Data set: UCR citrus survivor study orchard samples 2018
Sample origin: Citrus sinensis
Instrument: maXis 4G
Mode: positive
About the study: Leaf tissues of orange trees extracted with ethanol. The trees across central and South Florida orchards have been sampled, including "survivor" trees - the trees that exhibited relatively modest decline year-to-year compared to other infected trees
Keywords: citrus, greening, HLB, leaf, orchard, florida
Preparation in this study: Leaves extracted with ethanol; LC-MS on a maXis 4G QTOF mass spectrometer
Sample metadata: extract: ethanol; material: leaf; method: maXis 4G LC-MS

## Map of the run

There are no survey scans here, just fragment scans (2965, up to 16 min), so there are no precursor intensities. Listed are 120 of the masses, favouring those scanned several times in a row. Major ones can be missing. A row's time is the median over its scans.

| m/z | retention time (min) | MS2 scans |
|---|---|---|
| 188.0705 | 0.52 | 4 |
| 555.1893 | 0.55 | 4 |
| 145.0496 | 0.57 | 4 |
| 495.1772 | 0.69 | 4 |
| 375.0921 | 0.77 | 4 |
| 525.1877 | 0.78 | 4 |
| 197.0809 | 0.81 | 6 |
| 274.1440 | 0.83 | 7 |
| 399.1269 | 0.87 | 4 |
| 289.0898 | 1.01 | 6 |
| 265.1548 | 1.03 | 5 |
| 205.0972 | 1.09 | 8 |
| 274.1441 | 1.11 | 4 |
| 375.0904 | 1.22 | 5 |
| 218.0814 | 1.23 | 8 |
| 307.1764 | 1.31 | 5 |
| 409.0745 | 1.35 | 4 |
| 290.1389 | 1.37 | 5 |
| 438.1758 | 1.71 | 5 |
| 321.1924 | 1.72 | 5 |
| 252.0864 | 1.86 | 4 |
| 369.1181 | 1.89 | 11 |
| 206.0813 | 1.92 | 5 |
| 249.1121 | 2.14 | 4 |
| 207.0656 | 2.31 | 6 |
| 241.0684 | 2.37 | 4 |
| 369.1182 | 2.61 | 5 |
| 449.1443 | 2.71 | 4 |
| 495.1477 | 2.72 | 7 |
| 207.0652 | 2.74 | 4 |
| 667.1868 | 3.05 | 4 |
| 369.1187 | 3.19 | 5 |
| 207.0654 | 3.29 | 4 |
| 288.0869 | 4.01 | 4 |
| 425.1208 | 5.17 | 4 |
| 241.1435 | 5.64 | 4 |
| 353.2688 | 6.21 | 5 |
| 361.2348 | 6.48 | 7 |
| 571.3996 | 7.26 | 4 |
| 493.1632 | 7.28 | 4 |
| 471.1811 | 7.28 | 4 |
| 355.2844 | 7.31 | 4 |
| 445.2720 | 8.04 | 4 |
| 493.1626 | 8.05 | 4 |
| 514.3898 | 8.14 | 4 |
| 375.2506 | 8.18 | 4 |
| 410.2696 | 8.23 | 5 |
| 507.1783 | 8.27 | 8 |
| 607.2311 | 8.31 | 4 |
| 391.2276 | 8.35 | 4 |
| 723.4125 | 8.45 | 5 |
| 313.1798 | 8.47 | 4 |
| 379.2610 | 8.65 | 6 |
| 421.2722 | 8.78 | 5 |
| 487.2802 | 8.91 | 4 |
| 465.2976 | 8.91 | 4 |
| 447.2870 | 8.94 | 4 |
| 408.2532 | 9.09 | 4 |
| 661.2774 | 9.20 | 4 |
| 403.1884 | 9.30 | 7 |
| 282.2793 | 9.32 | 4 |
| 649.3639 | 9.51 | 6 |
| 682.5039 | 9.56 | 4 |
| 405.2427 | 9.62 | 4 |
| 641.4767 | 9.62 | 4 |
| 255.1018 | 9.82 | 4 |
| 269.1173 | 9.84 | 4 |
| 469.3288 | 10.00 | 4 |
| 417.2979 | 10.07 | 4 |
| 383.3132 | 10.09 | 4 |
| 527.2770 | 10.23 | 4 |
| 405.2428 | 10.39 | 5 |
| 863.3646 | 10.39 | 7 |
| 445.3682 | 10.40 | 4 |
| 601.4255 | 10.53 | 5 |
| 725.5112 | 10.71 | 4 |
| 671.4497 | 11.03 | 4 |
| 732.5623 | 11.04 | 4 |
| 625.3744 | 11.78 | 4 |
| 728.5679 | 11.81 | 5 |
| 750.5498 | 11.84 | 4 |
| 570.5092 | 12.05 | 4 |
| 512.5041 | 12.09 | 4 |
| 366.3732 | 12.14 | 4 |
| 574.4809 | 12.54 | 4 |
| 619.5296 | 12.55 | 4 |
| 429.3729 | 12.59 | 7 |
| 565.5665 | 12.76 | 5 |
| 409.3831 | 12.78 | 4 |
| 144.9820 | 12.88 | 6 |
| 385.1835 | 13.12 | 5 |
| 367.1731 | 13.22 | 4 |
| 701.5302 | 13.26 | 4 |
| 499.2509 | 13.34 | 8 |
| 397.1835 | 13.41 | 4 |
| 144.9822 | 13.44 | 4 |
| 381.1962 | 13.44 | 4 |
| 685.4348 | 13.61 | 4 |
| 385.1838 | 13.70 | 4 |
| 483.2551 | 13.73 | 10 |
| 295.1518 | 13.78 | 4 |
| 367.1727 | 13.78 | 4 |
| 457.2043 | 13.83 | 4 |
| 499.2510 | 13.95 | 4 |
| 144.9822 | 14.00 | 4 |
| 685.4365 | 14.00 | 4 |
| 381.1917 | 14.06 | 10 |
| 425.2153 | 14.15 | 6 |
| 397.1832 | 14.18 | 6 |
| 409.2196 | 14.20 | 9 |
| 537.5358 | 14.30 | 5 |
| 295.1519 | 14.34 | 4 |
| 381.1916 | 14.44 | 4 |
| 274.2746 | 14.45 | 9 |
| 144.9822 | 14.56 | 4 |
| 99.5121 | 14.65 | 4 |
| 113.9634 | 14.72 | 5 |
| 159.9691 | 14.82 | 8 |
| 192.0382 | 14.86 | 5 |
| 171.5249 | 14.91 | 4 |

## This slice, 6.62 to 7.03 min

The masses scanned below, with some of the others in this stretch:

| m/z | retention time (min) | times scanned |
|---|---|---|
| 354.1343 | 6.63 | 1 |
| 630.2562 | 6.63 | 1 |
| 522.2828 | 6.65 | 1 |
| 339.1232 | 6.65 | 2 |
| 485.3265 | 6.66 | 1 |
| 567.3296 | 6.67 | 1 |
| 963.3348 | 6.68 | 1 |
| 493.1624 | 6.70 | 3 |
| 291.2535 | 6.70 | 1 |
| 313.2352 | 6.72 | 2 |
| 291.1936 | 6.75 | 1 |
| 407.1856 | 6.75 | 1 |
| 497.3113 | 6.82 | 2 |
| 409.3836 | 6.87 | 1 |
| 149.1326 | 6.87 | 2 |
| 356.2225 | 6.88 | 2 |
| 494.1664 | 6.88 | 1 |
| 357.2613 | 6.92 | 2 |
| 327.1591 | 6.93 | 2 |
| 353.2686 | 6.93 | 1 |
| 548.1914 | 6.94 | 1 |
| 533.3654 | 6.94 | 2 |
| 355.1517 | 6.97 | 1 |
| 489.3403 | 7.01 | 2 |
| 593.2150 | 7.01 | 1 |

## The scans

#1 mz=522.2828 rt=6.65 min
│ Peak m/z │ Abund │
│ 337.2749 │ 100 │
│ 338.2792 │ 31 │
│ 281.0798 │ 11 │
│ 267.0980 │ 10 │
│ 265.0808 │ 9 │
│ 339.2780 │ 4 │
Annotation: Composition C24H45NO9P+; not identified further.

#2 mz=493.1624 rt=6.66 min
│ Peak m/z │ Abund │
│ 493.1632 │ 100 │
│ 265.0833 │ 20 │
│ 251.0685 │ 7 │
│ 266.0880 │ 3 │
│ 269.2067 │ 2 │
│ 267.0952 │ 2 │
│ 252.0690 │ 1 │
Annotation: C29H26NaO6+; most likely C29H26O6 as [M+Na]+. No structure assigned. Likely class: Coumarins and derivatives.
Peak formulas, by exact mass:
  251.0685 C14H12NaO3+
  265.0833 C15H14NaO3+
  493.1632 precursor

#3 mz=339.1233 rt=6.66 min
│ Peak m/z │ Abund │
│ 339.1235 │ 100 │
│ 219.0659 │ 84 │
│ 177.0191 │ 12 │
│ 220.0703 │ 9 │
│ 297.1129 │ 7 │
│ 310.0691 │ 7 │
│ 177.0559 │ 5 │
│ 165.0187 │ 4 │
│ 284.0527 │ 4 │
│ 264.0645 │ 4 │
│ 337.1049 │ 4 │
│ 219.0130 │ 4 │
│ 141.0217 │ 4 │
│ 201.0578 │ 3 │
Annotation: C20H19O5+; most likely C20H18O5 as [M+H]+. No structure assigned. This scan alone may not settle the call.
Peak formulas, by exact mass:
  165.0187 C8H5O4+
  219.0659 C12H11O4+
  297.1129 C18H17O4+
  339.1235 precursor

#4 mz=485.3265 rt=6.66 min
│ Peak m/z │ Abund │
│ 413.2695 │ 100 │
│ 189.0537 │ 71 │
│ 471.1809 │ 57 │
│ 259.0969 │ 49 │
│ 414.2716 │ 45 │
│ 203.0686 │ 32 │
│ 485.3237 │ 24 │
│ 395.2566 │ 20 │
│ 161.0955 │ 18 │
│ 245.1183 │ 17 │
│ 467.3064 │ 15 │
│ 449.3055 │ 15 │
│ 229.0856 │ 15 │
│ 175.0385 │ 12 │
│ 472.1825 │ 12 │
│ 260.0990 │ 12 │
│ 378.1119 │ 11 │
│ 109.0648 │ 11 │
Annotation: C30H45O5+; most likely C30H44O5 as [M+H]+. No structure assigned.
Peak formulas, by exact mass:
  109.0648 C7H9O+
  161.0955 C11H13O+
  175.0385 C10H7O3+
  189.0537 C11H9O3+
  229.0856 C14H13O3+
  259.0969 C15H15O4+
  395.2566 C26H35O3+
  413.2695 C26H37O4+
  449.3055 C30H41O3+
  485.3237 precursor

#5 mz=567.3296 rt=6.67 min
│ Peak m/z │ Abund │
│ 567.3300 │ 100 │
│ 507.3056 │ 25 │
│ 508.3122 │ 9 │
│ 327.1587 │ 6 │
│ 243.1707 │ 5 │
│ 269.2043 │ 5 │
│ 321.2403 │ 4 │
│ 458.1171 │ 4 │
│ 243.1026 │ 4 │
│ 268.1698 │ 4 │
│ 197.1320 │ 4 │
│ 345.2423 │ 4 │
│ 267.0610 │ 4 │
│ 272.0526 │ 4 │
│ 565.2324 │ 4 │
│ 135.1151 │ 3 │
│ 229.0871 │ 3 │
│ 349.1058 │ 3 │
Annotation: Tentative composition C32H48NaO7+.

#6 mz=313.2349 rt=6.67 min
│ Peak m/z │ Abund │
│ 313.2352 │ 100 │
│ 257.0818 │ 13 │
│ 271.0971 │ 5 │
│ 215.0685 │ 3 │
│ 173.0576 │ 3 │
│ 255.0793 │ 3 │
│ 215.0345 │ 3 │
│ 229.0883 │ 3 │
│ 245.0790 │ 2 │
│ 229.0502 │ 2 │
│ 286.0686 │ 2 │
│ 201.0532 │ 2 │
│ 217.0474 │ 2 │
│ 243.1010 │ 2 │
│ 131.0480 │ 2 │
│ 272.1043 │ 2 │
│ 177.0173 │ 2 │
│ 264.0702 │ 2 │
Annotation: Tentative composition C16H34NaO4+. This ion alone may not settle the call.

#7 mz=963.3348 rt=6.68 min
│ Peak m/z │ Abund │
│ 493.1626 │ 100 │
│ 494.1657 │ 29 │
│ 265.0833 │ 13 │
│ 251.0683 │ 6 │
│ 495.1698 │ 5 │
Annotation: Comes out with scan 2, and the two masses fit one molecule, C29H26O6, as [M+Na]+ there and [2M+Na]+ here. The ion is then C58H52NaO12+.
Peak formulas, by exact mass:
  251.0683 C14H12NaO3+
  265.0833 C15H14NaO3+

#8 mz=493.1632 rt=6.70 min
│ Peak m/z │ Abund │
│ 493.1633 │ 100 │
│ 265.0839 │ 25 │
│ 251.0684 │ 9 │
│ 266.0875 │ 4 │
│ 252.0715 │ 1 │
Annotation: C29H26NaO6+; most likely C29H26O6 as [M+Na]+. No structure assigned. Likely class: Coumarins and derivatives.
Peak formulas, by exact mass:
  251.0684 C14H12NaO3+
  265.0839 C15H14NaO3+
  493.1633 precursor

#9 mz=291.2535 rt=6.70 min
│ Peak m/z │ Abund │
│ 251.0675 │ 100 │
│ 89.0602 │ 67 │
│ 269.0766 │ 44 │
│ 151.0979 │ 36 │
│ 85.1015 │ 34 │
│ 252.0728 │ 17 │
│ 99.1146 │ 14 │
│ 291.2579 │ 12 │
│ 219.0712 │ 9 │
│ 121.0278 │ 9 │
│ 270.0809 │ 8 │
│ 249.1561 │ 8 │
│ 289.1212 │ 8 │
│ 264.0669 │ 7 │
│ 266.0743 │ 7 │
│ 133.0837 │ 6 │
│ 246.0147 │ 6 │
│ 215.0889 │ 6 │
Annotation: Composition C16H35O4+; not identified further. This scan alone may not settle the call.

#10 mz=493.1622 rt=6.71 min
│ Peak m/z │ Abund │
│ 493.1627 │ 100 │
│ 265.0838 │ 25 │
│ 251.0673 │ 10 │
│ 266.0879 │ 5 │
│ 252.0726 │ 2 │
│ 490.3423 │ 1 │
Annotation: C29H26NaO6+; most likely C29H26O6 as [M+Na]+. No structure assigned. Likely class: Coumarins and derivatives.
Peak formulas, by exact mass:
  251.0673 C14H12NaO3+
  265.0838 C15H14NaO3+
  493.1627 precursor

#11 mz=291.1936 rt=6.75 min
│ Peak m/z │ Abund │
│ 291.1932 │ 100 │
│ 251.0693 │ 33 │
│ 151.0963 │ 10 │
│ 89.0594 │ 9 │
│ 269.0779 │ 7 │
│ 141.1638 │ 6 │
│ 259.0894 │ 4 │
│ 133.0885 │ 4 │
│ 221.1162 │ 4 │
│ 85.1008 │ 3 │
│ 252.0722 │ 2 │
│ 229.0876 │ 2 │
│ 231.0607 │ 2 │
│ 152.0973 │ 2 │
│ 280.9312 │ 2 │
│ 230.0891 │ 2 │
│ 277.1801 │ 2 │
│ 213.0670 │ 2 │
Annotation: Small ions: 141.1638 C10H21+, 89.0594 C4H9O2+, 85.1008 C6H13+.

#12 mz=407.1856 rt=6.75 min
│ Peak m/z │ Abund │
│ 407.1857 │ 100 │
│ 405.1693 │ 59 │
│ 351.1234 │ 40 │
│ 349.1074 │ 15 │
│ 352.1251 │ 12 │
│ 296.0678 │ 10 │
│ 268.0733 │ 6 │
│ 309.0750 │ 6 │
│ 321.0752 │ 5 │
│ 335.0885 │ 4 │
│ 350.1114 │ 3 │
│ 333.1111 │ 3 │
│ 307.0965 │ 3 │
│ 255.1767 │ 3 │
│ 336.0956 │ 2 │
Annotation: C25H27O5+; most likely C25H26O5 as [M+H]+. No structure assigned.

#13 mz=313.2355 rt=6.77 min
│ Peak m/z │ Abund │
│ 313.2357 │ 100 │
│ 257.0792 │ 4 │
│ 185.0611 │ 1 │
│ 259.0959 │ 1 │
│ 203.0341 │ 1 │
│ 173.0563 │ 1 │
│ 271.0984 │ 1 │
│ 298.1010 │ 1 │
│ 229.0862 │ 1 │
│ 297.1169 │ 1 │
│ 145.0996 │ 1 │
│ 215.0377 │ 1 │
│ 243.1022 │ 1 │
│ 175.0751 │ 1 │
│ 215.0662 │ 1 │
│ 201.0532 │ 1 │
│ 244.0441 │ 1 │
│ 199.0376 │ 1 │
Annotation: Tentative composition C16H34NaO4+. This ion alone may not settle the call.

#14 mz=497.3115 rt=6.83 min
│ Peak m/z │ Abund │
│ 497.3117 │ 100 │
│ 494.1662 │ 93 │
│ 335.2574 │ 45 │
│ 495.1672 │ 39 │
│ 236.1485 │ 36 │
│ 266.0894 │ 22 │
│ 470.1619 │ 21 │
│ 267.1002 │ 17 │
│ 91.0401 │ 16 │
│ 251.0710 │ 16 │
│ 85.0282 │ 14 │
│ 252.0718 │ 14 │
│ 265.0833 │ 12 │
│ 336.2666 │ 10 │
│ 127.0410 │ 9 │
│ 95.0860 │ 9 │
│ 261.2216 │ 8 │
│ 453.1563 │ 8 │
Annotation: Tentative composition C27H45O8+. This scan alone may not settle the call.

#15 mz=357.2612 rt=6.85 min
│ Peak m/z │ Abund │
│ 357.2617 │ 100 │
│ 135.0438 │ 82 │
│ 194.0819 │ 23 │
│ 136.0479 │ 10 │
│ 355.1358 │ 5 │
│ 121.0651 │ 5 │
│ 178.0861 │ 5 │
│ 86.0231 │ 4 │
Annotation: Composition C18H38NaO5+; not identified further. This ion alone may not settle the call.

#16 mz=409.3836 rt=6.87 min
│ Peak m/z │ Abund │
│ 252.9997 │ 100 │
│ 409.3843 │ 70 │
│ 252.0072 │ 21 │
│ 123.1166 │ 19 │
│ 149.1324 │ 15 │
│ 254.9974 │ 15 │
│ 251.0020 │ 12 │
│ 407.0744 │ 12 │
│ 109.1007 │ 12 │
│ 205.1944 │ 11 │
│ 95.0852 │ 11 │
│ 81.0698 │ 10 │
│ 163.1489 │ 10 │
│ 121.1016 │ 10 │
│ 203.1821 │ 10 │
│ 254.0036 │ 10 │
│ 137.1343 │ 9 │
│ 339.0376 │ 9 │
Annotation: Composition C30H49+; not identified further. This scan alone may not settle the call.

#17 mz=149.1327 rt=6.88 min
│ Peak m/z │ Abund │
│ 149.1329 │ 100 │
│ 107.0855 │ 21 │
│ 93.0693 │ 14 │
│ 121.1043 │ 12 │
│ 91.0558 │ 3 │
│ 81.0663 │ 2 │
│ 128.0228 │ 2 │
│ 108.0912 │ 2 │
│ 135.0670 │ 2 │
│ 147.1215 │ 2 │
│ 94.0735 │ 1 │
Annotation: Composition C11H17+; not identified further. This scan alone may not settle the call.
Peak formulas, by exact mass:
  93.0693 C7H9+
  107.0855 C8H11+
  149.1329 precursor

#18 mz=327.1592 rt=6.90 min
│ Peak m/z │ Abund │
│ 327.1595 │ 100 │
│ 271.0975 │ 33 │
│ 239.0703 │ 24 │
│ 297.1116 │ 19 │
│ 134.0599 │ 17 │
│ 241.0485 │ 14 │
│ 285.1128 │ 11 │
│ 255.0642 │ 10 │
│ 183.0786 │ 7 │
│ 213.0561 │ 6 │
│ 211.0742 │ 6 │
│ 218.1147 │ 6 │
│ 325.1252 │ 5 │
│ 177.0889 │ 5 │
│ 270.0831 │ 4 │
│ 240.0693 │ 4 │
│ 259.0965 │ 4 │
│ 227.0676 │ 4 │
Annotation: C20H23O4+; most likely C20H22O4 as [M+H]+. No structure assigned.
Chance of each structure for C20H22O4 [M+H]+:
  Dentatin, C=CC(C)(C)c1c2c(c(OC)c3ccc(=O)oc13)C=CC(C)(C)O2, p=0.29
  C=CC(C)(C)c1c(OC)c2c(c3ccc(=O)oc13)OC(C)(C)C=C2, p=0.17
  not listed, p=0.54
Peak formulas, by exact mass:
  211.0742 C14H11O2+
  239.0703 C15H11O3+
  241.0485 C14H9O4+
  255.0642 C15H11O4+
  259.0965 C15H15O4+
  285.1128 C17H17O4+
  297.1116 C18H17O4+
  327.1595 precursor

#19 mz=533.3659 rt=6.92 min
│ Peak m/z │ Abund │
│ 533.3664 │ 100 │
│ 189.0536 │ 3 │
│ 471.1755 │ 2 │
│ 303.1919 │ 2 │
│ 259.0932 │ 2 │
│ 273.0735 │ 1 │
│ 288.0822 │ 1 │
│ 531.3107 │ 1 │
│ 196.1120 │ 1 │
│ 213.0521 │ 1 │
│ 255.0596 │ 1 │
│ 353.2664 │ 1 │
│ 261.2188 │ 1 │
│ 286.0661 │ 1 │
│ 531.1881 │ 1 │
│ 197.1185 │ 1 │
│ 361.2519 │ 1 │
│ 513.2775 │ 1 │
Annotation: Tentative composition C26H54NaO9+. This ion alone may not settle the call.

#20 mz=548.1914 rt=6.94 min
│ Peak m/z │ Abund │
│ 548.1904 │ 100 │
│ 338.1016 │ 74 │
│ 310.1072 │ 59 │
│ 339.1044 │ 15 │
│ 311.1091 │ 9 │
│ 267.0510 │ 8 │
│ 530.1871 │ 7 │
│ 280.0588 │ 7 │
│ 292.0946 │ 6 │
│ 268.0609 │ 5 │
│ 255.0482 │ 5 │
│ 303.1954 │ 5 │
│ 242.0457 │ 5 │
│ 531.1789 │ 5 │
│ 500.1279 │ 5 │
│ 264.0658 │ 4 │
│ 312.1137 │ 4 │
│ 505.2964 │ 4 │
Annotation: [M+H]+ of C30H29NO9; a weak lead is COc1cc(C2Oc3ccc4c(=O)c5c(O)cc6c(c5n(C)c4c3OC2CO)C=CC(C)(C)O6)cc(OC)c1O or something close to it.
Chance of each structure for C30H29NO9 [M+H]+:
  COc1cc(C2Oc3ccc4c(=O)c5c(O)cc6c(c5n(C)c4c3OC2CO)C=CC(C)(C)O6)cc(OC)c1O, p=0.31
  not listed, p=0.69
Peak formulas, by exact mass:
  264.0658 C16H10NO3+
  268.0609 C15H10NO4+
  310.1072 C18H16NO4+
  338.1016 C19H16NO5+
  548.1904 precursor

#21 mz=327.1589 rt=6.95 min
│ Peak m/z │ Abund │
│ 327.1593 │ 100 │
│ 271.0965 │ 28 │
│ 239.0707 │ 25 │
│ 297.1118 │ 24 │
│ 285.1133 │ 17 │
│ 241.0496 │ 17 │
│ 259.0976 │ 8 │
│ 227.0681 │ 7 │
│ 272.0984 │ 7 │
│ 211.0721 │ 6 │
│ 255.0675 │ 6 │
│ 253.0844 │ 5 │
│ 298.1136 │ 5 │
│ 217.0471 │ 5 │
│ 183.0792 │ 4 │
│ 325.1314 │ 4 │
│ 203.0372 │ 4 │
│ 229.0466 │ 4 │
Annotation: C20H23O4+; most likely C20H22O4 as [M+H]+. No structure assigned. This scan alone may not settle the call.
Chance of each structure for C20H22O4 [M+H]+:
  Dentatin, C=CC(C)(C)c1c2c(c(OC)c3ccc(=O)oc13)C=CC(C)(C)O2, p=0.22
  Dehydrodieugenol, C=CCc1cc(OC)c(O)c(-c2cc(CC=C)cc(OC)c2O)c1, p=0.11
  C=CCc1cc(OC)c(O)c(-c2cc(CC=C)c(O)c(OC)c2)c1, p=0.10
  C=CCc1cc(O)c(O)c(-c2cc(CC=C)cc(OC)c2OC)c1, p=0.08
  C=CCc1cc(O)c(-c2c(O)cc(CC=C)cc2OC)c(OC)c1, p=0.04
  not listed, p=0.45
Peak formulas, by exact mass:
  239.0707 C15H11O3+
  241.0496 C14H9O4+
  271.0965 C16H15O4+
  297.1118 C18H17O4+
  327.1593 precursor

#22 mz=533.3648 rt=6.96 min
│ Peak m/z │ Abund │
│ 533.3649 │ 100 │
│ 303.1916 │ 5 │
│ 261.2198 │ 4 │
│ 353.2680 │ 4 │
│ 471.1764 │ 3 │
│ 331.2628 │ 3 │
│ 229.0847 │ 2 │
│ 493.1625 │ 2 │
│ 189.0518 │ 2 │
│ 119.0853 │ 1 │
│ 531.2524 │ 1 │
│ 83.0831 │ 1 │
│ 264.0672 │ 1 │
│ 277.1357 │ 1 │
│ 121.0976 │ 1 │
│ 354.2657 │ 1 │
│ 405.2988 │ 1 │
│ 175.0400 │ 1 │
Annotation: Tentative composition C26H54NaO9+. This ion alone may not settle the call.

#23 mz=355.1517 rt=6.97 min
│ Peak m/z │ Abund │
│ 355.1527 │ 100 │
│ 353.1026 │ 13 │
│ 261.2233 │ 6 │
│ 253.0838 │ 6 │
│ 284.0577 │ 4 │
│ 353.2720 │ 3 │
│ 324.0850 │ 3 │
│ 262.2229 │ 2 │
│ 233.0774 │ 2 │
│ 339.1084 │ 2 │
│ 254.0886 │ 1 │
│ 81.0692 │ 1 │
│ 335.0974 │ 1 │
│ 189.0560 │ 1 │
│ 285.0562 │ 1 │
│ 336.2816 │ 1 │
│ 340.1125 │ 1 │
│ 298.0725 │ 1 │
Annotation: Composition C19H24NaO5+; not identified further. This ion alone may not settle the call.

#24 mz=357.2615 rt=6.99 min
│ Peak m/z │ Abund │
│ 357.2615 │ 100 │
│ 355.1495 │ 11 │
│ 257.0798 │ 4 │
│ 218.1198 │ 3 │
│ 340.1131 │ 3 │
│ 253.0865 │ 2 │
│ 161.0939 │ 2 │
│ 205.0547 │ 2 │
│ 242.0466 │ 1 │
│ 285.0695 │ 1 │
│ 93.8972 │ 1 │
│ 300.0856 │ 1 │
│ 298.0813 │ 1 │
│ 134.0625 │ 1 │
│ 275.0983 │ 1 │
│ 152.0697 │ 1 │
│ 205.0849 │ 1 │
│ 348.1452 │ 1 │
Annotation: Tentative composition C18H38NaO5+. This ion alone may not settle the call.

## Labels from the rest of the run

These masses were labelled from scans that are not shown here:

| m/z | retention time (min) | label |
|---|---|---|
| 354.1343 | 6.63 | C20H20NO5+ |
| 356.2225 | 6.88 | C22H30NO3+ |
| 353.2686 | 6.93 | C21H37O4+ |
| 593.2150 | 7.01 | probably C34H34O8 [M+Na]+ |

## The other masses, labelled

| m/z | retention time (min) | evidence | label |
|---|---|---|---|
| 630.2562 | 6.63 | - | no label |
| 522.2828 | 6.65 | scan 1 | probably C24H45NO9P+ |
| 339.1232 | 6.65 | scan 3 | probably C20H18O5 [M+H]+ |
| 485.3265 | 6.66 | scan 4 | probably C30H44O5 [M+H]+ |
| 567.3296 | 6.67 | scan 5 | tentatively C32H48NaO7+ |
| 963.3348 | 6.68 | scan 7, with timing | probably [2M+Na]+ of the molecule that gives 493.1624 (C29H26O6) |
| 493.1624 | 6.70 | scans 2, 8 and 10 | probably C29H26O6 [M+Na]+ |
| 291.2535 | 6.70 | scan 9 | probably C16H35O4+ |
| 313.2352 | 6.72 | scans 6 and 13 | tentatively C16H34NaO4+ |
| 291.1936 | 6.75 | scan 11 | no label |
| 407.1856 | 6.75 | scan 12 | probably C25H26O5 [M+H]+ |
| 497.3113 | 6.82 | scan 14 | tentatively C27H45O8+ |
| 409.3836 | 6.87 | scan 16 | probably C30H49+ |
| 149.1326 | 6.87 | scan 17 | probably C11H17+ |
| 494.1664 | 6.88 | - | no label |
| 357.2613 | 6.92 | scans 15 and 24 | probably C18H38NaO5+ |
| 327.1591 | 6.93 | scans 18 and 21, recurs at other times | probably C20H22O4 [M+H]+ (perhaps background, or a peak's tail) |
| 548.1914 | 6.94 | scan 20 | tentatively COc1cc(C2Oc3ccc4c(=O)c5c(O)cc6c(c5n(C)c4c3OC2CO)C=CC(C)(C)O6)cc(OC)c1O or an isomer, C30H29NO9 [M+H]+ |
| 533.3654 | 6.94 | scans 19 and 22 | tentatively C26H54NaO9+ |
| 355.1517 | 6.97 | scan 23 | probably C19H24NaO5+ |
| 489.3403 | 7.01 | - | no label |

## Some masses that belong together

- At 6.70 min, 2 masses probably come from one molecule, C29H26O6: 493.1624 [M+Na]+ and 963.3348 [2M+Na]+.